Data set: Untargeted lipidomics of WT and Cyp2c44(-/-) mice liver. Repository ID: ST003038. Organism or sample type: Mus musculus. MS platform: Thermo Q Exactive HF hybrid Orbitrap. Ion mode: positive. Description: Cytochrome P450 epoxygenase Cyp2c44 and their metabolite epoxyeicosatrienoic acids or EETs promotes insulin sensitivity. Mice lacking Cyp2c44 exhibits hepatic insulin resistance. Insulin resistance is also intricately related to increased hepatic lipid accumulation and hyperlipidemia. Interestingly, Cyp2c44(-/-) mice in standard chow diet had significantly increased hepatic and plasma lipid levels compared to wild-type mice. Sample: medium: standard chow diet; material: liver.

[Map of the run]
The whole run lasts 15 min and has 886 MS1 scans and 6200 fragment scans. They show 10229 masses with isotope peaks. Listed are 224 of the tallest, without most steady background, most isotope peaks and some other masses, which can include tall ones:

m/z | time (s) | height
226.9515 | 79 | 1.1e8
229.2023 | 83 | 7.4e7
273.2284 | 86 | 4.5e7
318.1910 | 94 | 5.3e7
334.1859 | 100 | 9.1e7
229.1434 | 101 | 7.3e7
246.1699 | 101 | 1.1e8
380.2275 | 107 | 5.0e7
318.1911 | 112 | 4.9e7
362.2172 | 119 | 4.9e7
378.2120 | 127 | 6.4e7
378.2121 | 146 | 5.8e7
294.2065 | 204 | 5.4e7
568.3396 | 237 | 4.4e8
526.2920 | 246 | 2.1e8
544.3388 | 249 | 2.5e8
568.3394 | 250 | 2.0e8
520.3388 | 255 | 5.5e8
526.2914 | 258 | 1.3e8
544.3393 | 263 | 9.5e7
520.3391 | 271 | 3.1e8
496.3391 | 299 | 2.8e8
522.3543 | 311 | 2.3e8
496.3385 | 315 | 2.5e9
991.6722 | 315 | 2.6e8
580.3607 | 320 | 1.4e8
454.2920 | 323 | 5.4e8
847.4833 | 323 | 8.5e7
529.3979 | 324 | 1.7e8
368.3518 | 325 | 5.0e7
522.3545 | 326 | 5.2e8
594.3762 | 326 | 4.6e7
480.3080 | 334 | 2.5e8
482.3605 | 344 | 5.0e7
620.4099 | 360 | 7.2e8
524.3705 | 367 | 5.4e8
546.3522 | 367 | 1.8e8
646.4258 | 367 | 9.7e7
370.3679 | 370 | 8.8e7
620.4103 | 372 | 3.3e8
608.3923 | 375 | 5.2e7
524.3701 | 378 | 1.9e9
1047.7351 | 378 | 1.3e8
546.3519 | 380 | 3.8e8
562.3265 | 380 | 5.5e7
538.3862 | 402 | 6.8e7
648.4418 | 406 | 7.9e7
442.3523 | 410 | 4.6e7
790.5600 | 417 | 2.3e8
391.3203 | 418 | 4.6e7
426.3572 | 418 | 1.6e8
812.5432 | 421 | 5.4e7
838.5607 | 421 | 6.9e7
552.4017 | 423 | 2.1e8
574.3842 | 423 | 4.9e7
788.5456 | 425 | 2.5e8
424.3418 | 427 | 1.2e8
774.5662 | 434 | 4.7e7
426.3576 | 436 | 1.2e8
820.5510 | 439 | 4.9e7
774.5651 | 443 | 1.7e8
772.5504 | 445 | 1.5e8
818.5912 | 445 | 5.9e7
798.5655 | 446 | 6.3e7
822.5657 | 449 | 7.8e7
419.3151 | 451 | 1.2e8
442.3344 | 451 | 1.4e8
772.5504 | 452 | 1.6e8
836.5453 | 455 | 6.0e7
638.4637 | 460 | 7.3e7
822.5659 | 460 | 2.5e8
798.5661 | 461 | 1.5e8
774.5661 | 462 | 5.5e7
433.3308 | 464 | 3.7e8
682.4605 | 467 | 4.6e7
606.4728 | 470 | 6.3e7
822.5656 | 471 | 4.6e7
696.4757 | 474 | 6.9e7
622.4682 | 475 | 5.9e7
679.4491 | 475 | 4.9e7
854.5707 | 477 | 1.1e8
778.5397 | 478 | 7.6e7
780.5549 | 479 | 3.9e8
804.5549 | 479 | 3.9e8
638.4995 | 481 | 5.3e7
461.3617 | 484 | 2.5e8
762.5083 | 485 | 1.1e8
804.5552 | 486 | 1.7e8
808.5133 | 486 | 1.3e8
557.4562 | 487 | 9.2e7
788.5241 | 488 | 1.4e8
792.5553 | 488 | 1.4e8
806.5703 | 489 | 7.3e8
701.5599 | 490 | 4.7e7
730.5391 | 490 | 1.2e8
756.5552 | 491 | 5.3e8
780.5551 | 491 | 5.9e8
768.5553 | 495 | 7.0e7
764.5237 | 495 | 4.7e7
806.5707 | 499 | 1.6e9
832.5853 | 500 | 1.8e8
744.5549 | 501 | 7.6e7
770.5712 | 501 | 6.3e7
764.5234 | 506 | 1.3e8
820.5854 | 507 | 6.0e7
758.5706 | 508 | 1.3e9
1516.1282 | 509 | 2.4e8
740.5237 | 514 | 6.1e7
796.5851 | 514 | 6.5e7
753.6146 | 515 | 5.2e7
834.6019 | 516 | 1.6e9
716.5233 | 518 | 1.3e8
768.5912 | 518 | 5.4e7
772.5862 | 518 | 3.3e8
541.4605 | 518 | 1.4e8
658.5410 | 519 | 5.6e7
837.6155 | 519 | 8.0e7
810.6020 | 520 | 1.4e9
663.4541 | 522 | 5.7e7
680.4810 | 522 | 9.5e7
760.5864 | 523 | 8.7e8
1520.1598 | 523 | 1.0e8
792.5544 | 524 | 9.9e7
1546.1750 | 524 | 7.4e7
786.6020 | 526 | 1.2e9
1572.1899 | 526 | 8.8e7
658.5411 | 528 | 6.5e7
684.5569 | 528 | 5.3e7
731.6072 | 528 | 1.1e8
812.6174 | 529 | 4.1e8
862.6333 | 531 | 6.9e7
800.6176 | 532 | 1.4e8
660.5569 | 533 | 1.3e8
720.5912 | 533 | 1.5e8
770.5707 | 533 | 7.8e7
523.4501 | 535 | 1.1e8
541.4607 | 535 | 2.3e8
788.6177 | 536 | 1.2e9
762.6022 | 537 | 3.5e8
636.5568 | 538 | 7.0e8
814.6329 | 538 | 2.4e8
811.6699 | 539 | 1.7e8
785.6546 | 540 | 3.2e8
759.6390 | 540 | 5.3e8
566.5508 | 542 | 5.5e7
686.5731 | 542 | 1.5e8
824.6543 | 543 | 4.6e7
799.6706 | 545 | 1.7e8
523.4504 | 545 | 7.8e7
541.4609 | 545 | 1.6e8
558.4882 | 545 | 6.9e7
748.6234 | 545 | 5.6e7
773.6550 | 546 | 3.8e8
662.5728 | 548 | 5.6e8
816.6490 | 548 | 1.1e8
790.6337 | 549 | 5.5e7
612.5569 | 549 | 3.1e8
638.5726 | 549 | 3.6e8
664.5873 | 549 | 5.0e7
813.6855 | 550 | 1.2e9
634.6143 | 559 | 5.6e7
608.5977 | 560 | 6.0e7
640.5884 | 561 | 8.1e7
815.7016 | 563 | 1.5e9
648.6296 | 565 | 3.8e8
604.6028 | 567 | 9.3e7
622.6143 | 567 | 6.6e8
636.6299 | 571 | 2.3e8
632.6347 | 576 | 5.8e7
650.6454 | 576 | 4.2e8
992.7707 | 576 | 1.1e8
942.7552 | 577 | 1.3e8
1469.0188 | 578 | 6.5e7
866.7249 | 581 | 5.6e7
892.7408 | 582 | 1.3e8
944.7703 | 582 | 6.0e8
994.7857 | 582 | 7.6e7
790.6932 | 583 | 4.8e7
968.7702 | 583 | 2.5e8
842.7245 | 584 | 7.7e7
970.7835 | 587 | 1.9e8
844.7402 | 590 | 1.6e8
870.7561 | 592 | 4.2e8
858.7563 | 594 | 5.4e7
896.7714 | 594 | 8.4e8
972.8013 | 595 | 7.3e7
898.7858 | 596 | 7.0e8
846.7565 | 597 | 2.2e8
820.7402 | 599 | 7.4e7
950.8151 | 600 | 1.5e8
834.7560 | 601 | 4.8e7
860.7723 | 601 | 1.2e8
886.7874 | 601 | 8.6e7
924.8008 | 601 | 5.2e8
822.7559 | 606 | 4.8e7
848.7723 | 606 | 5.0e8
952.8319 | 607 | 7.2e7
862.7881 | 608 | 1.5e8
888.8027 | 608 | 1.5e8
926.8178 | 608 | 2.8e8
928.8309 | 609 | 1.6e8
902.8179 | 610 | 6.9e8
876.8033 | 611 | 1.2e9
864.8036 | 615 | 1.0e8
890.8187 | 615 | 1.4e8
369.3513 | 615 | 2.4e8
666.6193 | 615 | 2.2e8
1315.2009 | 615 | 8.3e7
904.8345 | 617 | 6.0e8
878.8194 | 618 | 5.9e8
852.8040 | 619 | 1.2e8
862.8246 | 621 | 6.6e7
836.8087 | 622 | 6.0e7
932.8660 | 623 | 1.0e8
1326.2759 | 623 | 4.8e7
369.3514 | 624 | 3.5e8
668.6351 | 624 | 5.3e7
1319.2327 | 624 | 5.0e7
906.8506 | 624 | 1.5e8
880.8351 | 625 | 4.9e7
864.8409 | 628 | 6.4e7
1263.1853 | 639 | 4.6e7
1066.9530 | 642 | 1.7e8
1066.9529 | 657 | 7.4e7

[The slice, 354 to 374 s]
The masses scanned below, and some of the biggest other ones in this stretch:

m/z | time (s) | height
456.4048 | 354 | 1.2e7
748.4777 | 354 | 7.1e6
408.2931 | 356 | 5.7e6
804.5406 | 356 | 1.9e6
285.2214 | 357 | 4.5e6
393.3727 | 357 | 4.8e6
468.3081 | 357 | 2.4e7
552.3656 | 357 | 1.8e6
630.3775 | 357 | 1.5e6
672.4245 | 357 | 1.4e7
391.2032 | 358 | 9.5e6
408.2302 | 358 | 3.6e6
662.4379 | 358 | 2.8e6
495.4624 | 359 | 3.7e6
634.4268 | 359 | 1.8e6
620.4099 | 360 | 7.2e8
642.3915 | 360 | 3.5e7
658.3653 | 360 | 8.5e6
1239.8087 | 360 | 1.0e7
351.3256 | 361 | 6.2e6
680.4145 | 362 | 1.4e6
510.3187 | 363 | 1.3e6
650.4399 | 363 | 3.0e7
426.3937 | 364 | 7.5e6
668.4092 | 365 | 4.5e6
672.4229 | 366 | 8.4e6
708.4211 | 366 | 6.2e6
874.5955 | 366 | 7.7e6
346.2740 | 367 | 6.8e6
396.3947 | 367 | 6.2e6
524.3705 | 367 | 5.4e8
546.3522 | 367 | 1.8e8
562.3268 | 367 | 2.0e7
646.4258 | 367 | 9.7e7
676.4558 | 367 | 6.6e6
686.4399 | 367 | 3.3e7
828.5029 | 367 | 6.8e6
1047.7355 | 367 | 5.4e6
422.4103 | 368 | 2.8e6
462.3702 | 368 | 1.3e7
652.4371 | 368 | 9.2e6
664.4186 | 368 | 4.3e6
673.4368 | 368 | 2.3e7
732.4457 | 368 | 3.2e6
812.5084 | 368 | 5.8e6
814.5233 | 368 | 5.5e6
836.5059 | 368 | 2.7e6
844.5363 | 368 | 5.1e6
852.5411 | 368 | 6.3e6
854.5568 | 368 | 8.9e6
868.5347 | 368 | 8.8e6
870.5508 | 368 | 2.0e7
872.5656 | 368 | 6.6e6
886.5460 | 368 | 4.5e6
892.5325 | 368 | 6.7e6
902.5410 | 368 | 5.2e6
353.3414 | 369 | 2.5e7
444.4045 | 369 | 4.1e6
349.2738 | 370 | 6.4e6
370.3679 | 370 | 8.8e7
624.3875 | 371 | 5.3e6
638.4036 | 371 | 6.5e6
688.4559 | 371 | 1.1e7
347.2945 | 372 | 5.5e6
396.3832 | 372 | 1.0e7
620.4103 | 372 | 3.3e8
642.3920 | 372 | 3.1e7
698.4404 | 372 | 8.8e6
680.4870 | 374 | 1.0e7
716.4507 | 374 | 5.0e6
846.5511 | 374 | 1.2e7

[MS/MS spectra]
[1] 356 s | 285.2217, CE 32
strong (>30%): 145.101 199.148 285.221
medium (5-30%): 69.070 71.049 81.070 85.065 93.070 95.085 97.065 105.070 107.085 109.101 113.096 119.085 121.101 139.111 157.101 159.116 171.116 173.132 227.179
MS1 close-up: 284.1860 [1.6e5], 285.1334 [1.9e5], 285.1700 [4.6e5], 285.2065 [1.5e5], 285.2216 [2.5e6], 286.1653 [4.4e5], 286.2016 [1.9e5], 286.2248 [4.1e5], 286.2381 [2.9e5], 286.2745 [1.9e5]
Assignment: Tentatively the lipid FA 20:5 (C20H30O2, [M+H-H2O]+). Confidence 0.51.
Assigned peaks:
285.221: C20H29O+ precursor
227.179: C17H23+
199.148: C15H19+
173.132: C13H17+
171.116: C13H15+
159.116: C12H15+
157.101: C12H13+
145.101: C11H13+
139.111: C9H15O+
119.085: C9H11+
113.096: C7H13O+
109.101: C8H13+
107.085: C8H11+
105.070: C8H9+
97.065: C6H9O+
95.085: C7H11+
93.070: C7H9+
85.065: C5H9O+
81.070: C6H9+
71.049: C4H7O+
69.070: C5H9+

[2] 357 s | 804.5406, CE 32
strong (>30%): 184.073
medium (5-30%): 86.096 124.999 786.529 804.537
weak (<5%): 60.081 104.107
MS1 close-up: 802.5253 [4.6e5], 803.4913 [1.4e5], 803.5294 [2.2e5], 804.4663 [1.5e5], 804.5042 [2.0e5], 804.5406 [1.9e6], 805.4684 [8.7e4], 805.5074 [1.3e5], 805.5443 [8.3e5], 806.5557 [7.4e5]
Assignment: Mass differences fit H2O to 786.529. Low-mass fragments fit 86.096 C5H12N+. No formula scored well. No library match.

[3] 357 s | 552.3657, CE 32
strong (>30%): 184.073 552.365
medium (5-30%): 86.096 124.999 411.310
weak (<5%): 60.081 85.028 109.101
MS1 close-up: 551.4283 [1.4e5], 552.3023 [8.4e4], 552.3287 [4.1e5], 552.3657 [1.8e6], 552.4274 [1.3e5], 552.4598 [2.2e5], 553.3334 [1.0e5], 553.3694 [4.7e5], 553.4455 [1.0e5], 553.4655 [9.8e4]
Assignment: Probably PC 19:0, C27H54NO8P, as [M+H]+. Confidence 0.81.
Assigned peaks:
552.365: C27H55NO8P+ precursor
411.310: C24H43O5+
184.073: C5H15NO4P+
124.999: C2H6O4P+
86.096: C5H12N+
60.081: C3H10N+

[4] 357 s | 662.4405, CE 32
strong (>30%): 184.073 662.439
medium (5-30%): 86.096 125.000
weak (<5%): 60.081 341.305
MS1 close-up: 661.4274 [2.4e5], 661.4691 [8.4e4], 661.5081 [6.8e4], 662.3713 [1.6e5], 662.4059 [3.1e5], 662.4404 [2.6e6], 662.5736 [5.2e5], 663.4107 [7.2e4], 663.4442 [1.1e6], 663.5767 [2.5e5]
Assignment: Probably PS O-28:2, C34H64NO9P, as [M+H]+. Confidence 0.73.
Assigned peaks:
662.439: C34H65NO9P+ precursor
341.305: C21H41O3+
184.073: C5H15NO4P+
125.000: C2H6O4P+
86.096: C5H12N+
60.081: C3H10N+

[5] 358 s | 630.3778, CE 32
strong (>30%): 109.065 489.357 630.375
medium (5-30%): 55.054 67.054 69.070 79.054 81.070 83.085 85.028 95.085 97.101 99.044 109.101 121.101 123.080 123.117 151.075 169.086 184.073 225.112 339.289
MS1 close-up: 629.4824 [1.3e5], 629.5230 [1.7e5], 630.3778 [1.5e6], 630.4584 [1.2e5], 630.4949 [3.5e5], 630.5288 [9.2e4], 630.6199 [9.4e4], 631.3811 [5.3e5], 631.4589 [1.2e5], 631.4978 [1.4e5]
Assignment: Mass differences fit C2H8NO4P to 489.357. Low-mass fragments fit 109.101 C8H13+, 97.101 C7H13+, 95.085 C7H11+, 85.028 C4H5O2+, 83.085 C6H11+, 81.070 C6H9+, 79.054 C6H7+, 69.070 C5H9+, 67.054 C5H7+, 55.054 C4H7+. No formula scored well. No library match.

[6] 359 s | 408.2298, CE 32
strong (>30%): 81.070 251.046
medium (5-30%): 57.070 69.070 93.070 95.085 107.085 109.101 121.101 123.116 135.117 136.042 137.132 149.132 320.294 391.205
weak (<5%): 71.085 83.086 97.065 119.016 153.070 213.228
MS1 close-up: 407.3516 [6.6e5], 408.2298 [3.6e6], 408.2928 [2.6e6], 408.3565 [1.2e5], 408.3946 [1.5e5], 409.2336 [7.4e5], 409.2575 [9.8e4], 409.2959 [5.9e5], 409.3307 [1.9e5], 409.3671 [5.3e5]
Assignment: Ion C22H35NO4P+, likely [M+NH4]+ of C22H31O4P; structure open. Confidence 0.78.
Chance of each structure for C22H31O4P [M+NH4]+:
Isodecyl diphenyl phosphate, CC(C)CCCCCCCOP(=O)(Oc1ccccc1)Oc1ccccc1 (0.10)
not listed (0.90)
Assigned peaks:
391.205: C22H32O4P+
251.046: C12H12O4P+
149.132: C11H17+
137.132: C10H17+
135.117: C10H15+
109.101: C8H13+
107.085: C8H11+
95.085: C7H11+
93.070: C7H9+
83.086: C6H11+
81.070: C6H9+
71.085: C5H11+
69.070: C5H9+
57.070: C4H9+

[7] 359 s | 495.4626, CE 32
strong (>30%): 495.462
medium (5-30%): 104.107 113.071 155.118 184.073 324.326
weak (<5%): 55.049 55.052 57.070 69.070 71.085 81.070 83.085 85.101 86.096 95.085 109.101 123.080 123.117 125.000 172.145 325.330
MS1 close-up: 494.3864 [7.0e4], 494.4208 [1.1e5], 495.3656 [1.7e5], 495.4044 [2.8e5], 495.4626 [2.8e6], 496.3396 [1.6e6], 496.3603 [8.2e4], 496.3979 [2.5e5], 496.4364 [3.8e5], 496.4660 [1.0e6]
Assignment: Low-mass fragments fit 113.071 C5H9N2O+, 109.101 C8H13+, 104.107 C5H14NO+, 95.085 C7H11+, 86.096 C5H12N+, 85.101 C6H13+, 83.085 C6H11+, 71.085 C5H11+, 69.070 C5H9+, 57.070 C4H9+. Possible markers: 104.107 (choline). No formula scored well. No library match.

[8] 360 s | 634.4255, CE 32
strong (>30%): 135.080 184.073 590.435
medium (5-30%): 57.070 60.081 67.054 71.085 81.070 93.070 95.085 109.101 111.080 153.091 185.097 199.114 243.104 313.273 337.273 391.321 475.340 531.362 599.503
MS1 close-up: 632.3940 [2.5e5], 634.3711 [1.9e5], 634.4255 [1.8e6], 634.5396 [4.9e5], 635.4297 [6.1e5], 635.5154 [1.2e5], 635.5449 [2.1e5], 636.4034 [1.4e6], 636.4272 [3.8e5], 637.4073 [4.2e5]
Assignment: Mass differences fit CO2 to 590.435. Low-mass fragments fit 109.101 C8H13+, 95.085 C7H11+, 93.070 C7H9+, 81.070 C6H9+, 71.085 C5H11+, 67.054 C5H7+, 60.081 C3H10N+, 57.070 C4H9+. No formula scored well. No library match.

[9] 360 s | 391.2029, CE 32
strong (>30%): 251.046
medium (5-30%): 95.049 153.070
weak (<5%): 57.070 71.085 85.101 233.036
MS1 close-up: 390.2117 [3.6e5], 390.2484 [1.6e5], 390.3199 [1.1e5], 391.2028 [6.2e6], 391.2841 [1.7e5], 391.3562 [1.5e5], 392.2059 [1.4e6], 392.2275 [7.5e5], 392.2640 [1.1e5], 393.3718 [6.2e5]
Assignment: Elutes with scan 6, and together they fit one molecule, C22H31O4P, as [M+NH4]+ there and [M+H]+ here. Neutral formula C22H31O4P ([M+H]+); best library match Isodecyl diphenyl phosphate, SMILES c1ccc(OP(=O)(OCCCCCCCC(C)C)Oc2ccccc2)cc1.
Assigned peaks:
251.046: C12H12O4P+ (*OP(=O)(Oc1ccccc1)Oc1ccccc1)
233.036: C12H10O3P+ (*P(=O)(Oc1ccccc1)Oc1ccccc1)
153.070: C12H9+
95.049: C6H7O+ (*Oc1ccccc1)
85.101: C6H13+
71.085: C5H11+ (*CCC(C)C)
57.070: C4H9+ (*CC(C)C)

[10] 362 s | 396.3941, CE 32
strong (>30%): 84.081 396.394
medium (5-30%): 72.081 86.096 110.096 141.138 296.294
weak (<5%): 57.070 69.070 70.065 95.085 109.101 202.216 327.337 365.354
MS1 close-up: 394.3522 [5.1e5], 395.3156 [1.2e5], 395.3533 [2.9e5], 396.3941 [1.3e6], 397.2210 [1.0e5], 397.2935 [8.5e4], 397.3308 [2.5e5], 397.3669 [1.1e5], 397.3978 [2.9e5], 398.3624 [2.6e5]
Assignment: Ion formula probably C24H50N3O+. Confidence 0.53.
Assigned peaks:
396.394: C24H50N3O+ precursor
296.294: C19H38NO+
202.216: C12H28NO+
141.138: C8H17N2+
110.096: C7H12N+
86.096: C5H12N+
84.081: C5H10N+
72.081: C4H10N+

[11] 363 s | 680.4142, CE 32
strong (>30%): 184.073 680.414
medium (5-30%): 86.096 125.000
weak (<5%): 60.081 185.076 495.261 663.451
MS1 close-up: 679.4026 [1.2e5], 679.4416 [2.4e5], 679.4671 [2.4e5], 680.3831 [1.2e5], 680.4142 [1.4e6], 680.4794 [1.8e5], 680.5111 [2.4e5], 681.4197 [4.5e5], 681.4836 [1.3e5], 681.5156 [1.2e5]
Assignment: Ion formula probably C33H63NO11P+. Confidence 0.58.
Assigned peaks:
680.414: C33H63NO11P+ precursor
184.073: C5H15NO4P+
125.000: C2H6O4P+
86.096: C5H12N+
60.081: C3H10N+

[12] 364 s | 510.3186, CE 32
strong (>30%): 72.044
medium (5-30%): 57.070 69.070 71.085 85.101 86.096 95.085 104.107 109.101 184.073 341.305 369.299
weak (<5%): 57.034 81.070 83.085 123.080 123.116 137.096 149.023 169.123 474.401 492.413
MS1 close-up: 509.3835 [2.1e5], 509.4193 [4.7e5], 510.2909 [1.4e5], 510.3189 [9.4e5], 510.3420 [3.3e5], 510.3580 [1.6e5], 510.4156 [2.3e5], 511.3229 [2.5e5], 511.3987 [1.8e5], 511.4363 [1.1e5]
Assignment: Ion formula probably C24H49NO8P+. The call may need more than this one scan. Confidence 0.58. The spectrum may be mixed.
Assigned peaks:
369.299: C22H41O4+
341.305: C21H41O3+
184.073: C5H15NO4P+
109.101: C8H13+
104.107: C5H14NO+
95.085: C7H11+
86.096: C5H12N+
85.101: C6H13+
83.085: C6H11+
81.070: C6H9+
72.044: C3H6NO+
71.085: C5H11+
69.070: C5H9+
57.070: C4H9+

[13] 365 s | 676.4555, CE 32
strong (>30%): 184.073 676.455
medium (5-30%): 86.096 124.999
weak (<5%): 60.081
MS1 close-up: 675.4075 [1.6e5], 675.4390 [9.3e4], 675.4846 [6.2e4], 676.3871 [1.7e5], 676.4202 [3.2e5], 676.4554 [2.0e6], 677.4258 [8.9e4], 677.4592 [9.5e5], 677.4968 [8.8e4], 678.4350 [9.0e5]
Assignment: Ion formula probably C35H67NO9P+.
Assigned peaks:
676.455: C35H67NO9P+ precursor
184.073: C5H15NO4P+
124.999: C2H6O4P+
86.096: C5H12N+
60.081: C3H10N+

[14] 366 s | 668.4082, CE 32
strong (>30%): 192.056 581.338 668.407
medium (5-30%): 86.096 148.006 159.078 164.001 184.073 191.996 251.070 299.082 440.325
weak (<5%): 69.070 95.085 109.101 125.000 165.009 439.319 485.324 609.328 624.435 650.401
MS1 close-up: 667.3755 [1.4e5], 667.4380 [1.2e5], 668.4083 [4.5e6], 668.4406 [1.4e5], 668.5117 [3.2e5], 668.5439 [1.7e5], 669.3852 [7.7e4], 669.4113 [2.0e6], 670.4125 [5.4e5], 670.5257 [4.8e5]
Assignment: Low-mass fragments fit 109.101 C8H13+, 86.096 C5H12N+. No formula scored well. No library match.

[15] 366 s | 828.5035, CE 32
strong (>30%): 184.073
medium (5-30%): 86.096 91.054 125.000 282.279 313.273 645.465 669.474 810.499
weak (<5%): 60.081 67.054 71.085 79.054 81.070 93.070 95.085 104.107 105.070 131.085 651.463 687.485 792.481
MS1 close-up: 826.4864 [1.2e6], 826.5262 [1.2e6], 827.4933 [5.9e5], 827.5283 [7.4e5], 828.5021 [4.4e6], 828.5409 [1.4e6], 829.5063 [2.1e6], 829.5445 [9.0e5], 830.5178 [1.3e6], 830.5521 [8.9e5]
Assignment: Low-mass fragments fit 91.054 C7H7+, 86.096 C5H12N+. No formula scored well. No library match.

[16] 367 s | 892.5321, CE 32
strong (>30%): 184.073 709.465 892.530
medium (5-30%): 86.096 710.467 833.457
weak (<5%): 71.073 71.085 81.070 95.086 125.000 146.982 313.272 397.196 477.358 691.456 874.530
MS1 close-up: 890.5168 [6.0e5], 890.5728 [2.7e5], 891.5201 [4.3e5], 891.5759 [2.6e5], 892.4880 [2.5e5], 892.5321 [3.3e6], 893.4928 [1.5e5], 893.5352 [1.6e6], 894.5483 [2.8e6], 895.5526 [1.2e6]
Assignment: Probably PC 38:6;O4, C46H80NO12P, as [M+Na]+. Confidence 0.70.
Assigned peaks:
892.530: C46H80NNaO12P+ precursor
833.457: C43H71NaO12P+
146.982: C2H5NaO4P+
86.096: C5H12N+

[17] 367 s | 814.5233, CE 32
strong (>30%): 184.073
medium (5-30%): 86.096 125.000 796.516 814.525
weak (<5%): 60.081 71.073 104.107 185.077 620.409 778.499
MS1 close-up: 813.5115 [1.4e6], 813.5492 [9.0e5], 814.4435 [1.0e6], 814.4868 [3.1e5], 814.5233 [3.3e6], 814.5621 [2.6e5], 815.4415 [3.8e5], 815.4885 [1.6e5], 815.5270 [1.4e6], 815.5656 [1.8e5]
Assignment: Ion formula probably C43H77NO11P+. Confidence 0.68. Likely class: Glycerophospholipids.
Assigned peaks:
814.525: C43H77NO11P+ precursor
796.516: C43H75NO10P+
184.073: C5H15NO4P+
125.000: C2H6O4P+
86.096: C5H12N+
60.081: C3H10N+

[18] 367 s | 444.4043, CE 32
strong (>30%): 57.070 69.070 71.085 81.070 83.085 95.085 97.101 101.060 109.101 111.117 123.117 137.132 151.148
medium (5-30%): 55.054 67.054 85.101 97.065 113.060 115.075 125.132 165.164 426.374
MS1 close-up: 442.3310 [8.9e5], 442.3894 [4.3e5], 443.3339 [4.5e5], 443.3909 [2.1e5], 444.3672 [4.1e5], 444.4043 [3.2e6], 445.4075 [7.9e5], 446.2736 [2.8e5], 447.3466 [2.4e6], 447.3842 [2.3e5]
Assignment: Ion C26H54NO4+, likely [M+NH4]+ of C26H50O4; structure open. Confidence 0.81.
Assigned peaks:
165.164: C12H21+
151.148: C11H19+
137.132: C10H17+
125.132: C9H17+
115.075: C6H11O2+
113.060: C6H9O2+
111.117: C8H15+
109.101: C8H13+
101.060: C5H9O2+
97.101: C7H13+
97.065: C6H9O+
95.085: C7H11+
85.101: C6H13+
83.085: C6H11+
81.070: C6H9+
71.085: C5H11+
69.070: C5H9+
67.054: C5H7+
57.070: C4H9+
55.054: C4H7+

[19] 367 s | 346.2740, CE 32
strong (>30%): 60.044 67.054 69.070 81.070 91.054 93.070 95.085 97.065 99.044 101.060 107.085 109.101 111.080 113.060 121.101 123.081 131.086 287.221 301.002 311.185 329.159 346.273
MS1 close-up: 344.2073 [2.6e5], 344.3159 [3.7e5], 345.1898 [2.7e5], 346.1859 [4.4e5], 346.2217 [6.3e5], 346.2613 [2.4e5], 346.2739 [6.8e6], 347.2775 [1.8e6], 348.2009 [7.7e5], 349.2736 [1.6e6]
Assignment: The ion is C22H36NO2+. A better scan would help confirm this. Confidence 0.95.
Assigned peaks:
346.273: C22H36NO2+ precursor
131.086: C10H11+
113.060: C6H9O2+
111.080: C7H11O+
109.101: C8H13+
107.085: C8H11+
101.060: C5H9O2+
99.044: C5H7O2+
97.065: C6H9O+
95.085: C7H11+
93.070: C7H9+
91.054: C7H7+
81.070: C6H9+
69.070: C5H9+
67.054: C5H7+
60.044: C2H6NO+

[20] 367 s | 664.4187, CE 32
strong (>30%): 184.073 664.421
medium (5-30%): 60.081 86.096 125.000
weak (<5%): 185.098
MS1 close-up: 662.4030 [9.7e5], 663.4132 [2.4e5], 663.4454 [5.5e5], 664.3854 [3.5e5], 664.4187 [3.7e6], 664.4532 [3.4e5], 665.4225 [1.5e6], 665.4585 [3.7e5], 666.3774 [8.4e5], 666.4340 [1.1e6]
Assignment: Ion formula probably C33H63NO10P+.
Assigned peaks:
664.421: C33H63NO10P+ precursor
184.073: C5H15NO4P+
125.000: C2H6O4P+
86.096: C5H12N+
60.081: C3H10N+

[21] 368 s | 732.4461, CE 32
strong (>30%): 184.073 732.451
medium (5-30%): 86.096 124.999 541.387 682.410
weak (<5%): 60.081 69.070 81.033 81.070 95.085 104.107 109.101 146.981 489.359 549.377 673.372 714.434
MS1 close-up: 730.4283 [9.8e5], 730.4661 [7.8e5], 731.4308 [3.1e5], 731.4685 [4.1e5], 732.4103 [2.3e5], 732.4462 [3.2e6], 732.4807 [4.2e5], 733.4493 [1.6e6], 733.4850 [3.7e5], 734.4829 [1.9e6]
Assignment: Low-mass fragments fit 86.096 C5H12N+. Candidate ion formulas, none certain: C44H62NO8+, score 0.26. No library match.

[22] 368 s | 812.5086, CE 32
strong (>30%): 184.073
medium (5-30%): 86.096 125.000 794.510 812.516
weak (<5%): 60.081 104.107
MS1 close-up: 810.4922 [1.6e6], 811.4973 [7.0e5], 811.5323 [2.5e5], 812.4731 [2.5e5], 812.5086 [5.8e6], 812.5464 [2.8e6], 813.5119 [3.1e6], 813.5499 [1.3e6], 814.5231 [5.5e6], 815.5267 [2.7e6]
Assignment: Ion formula probably C41H76NNaO11P+. Confidence 0.75. Likely class: Glycerophospholipids. A better scan would help confirm this.
Assigned peaks:
86.096: C5H12N+
60.081: C3H10N+

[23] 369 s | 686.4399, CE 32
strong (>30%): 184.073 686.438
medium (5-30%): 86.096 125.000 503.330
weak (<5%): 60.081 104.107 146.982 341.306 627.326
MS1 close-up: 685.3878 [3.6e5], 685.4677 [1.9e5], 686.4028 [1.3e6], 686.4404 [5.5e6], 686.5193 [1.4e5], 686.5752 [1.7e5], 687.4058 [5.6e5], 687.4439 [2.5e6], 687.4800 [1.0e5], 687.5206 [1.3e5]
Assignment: Ion formula probably C36H65NO9P+. Confidence 0.63.
Assigned peaks:
686.438: C36H65NO9P+ precursor
503.330: C23H52O9P+
184.073: C5H15NO4P+
125.000: C2H6O4P+
86.096: C5H12N+
60.081: C3H10N+

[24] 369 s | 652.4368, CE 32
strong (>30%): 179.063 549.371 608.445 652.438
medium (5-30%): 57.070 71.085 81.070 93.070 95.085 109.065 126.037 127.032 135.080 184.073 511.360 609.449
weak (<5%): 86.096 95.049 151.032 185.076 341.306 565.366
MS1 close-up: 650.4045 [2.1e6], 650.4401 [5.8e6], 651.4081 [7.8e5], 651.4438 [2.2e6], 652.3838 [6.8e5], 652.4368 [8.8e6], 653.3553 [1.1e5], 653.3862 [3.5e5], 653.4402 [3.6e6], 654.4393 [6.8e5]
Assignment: Mass differences fit CO2 to 608.445. Low-mass fragments fit 95.085 C7H11+, 93.070 C7H9+, 81.070 C6H9+, 71.085 C5H11+, 57.070 C4H9+. No formula scored well. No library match.

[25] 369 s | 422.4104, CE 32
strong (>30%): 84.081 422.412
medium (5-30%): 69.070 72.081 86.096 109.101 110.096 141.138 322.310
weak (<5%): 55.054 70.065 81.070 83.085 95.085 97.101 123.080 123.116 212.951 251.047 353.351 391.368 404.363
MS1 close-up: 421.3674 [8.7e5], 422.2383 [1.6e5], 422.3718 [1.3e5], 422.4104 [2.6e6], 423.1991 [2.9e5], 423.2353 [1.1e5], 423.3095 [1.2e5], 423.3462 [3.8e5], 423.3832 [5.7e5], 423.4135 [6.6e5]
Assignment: Ion formula probably C26H52N3O+. Confidence 0.70.
Assigned peaks:
422.412: C26H52N3O+ precursor
322.310: C21H40NO+
141.138: C8H17N2+
110.096: C7H12N+
109.101: C8H13+
95.085: C7H11+
86.096: C5H12N+
84.081: C5H10N+
72.081: C4H10N+
69.070: C5H9+

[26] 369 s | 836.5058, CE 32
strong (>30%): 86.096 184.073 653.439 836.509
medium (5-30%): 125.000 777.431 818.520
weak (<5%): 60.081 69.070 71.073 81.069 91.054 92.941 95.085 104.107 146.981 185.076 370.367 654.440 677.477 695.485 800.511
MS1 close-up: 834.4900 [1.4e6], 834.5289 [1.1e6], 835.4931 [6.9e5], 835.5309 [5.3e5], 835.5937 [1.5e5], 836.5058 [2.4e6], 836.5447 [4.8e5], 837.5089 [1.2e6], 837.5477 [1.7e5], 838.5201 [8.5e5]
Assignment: Mass differences fit C3H9N to 777.431. Low-mass fragments fit 86.096 C5H12N+. No formula scored well. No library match.

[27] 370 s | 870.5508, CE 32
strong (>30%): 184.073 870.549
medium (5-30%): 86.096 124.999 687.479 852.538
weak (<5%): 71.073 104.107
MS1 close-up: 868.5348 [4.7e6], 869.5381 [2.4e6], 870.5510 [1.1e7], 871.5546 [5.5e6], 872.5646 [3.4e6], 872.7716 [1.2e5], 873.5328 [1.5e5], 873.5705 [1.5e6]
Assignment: Comes out with scan 16, and the two masses fit one molecule, C46H80NO12P, as [M+Na]+ there and [M+H]+ here. That would make the ion C46H81NO12P+.
Chance of each structure:
CCCCCC(O)C=CC1C(=O)CC(O)C1CCCCCCC(=O)OC(COC(=O)CCCCCCCCc1oc(CCC)c(C)c1C)COP(=O)(O)OCC[N+](C)(C)C as [M+H]+ (0.15)
CCCCCC(O)C=CC1C(=O)CC(O)C1CCCCCCC(=O)OCC(COP(=O)(O)OCC[N+](C)(C)C)OC(=O)CCCCCCCCc1oc(CCC)c(C)c1C as [M+H]+ (0.08)
CCC=CCC(C=CC1C2CC(OO2)C1CC=CCCCC(=O)OC(COC(=O)CCCCCCCC=CCCCCCCCC)COP(=O)([O-])OCC[N+](C)(C)C)OO as [M+H]+ (0.03)
not listed (0.74)
Assigned peaks:
870.549: C46H81NO12P+ precursor
852.538: C46H79NO11P+
184.073: C5H15NO4P+
124.999: C2H6O4P+
86.096: C5H12N+

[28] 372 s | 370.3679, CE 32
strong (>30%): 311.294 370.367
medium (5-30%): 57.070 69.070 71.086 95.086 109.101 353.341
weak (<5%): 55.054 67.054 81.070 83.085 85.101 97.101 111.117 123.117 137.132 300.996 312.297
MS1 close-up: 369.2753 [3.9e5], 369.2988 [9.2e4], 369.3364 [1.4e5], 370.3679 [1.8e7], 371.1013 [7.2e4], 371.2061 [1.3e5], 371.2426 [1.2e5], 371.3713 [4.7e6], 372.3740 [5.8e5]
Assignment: [M]+ of C23H48NO2; probably Choline stearate, CCCCCCCCCCCCCCCCCC(=O)OCC[N+](C)(C)C or a near isomer. Confidence 0.75. Likely class: Organonitrogen compounds.
Assigned peaks:
370.367: C23H48NO2+ precursor
353.341: C23H45O2+
311.294: C20H39O2+
109.101: C8H13+
95.086: C7H11+
85.101: C6H13+
83.085: C6H11+
71.086: C5H11+
69.070: C5H9+
57.070: C4H9+

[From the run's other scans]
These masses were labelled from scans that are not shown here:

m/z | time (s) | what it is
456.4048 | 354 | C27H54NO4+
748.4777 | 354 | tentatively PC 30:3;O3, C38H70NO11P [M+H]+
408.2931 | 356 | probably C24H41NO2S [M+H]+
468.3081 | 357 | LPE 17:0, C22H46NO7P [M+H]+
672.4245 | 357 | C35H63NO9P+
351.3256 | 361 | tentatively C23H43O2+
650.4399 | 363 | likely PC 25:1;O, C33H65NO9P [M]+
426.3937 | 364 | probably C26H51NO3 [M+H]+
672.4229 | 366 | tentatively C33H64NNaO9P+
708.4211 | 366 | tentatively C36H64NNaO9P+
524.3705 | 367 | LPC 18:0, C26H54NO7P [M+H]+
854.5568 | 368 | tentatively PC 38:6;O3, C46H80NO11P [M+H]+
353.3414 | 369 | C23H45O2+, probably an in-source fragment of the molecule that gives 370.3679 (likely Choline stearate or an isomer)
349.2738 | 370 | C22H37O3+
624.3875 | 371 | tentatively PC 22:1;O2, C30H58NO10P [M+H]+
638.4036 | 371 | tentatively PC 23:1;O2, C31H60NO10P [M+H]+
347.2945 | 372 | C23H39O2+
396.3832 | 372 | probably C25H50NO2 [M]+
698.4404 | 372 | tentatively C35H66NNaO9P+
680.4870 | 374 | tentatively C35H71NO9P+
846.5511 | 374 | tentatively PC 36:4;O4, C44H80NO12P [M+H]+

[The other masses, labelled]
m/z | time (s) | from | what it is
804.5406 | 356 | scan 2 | unlabelled
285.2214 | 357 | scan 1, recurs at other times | tentatively FA 20:5, C20H30O2 [M+H-H2O]+ (perhaps background, or a peak's tail)
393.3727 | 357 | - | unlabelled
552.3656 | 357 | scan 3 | likely PC 19:0, C27H54NO8P [M+H]+
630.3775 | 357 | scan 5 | unlabelled
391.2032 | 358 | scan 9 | putatively Isodecyl diphenyl phosphate, C22H31O4P [M+H]+, usually a lab contaminant
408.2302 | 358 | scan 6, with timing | probably [M+NH4]+ of the molecule that gives 391.2032 (putatively Isodecyl diphenyl phosphate), usually a lab contaminant
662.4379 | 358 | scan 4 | likely PS O-28:2, C34H64NO9P [M+H]+
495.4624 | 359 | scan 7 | unlabelled
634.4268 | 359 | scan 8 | unlabelled
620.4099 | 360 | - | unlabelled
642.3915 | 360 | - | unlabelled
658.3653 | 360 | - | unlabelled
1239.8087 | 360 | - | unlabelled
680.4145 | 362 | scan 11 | tentatively C33H63NO11P+
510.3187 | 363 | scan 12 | tentatively C24H49NO8P+ (the spectrum may be mixed)
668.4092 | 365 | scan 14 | unlabelled
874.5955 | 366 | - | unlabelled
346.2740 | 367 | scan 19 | probably C22H36NO2+
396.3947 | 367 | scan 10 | tentatively C24H50N3O+
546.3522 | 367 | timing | probably [M+Na]+ of the molecule that gives 524.3705 (LPC 18:0)
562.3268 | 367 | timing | probably [M+K]+ of the molecule that gives 524.3705 (LPC 18:0)
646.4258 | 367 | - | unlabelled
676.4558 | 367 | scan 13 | tentatively C35H67NO9P+
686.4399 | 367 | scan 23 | tentatively C36H65NO9P+
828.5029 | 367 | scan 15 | unlabelled
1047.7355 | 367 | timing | probably [2M+H]+ of the molecule that gives 524.3705 (LPC 18:0)
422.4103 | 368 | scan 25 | tentatively C26H52N3O+
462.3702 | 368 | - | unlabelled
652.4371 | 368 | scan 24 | unlabelled
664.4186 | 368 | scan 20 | tentatively C33H63NO10P+
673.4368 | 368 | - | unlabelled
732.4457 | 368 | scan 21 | unlabelled
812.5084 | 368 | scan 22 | tentatively C41H76NNaO11P+
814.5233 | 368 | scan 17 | tentatively C43H77NO11P+
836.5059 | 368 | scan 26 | unlabelled
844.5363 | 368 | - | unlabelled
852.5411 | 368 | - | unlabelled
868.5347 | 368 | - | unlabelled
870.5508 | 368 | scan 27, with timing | probably [M+H]+ of the molecule that gives 892.5325 (likely PC 38:6;O4)
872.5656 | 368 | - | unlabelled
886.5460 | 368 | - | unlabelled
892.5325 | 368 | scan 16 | likely PC 38:6;O4, C46H80NO12P [M+Na]+
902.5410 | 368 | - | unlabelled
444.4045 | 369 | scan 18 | probably C26H50O4 [M+NH4]+
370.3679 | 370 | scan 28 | likely Choline stearate or an isomer, C23H48NO2 [M]+
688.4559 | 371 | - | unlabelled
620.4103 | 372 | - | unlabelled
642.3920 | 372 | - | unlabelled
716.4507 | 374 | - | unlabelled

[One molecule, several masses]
- At 358 s, 2 masses probably come from one molecule, putatively Isodecyl diphenyl phosphate (C22H31O4P), usually a lab contaminant: 391.2032 [M+H]+ and 408.2302 [M+NH4]+.
- At 367 s, 4 masses probably come from one molecule, LPC 18:0 (C26H54NO7P): 524.3705 [M+H]+, 546.3522 [M+Na]+, 562.3268 [M+K]+ and 1047.7355 [2M+H]+.
- At 368 s, 2 masses probably come from one molecule, likely PC 38:6;O4 (C46H80NO12P): 892.5325 [M+Na]+ and 870.5508 [M+H]+.
- At 370 s, 2 masses probably come from one molecule, likely Choline stearate or an isomer (C23H48NO2): 370.3679 [M]+ and 353.3414 fragment.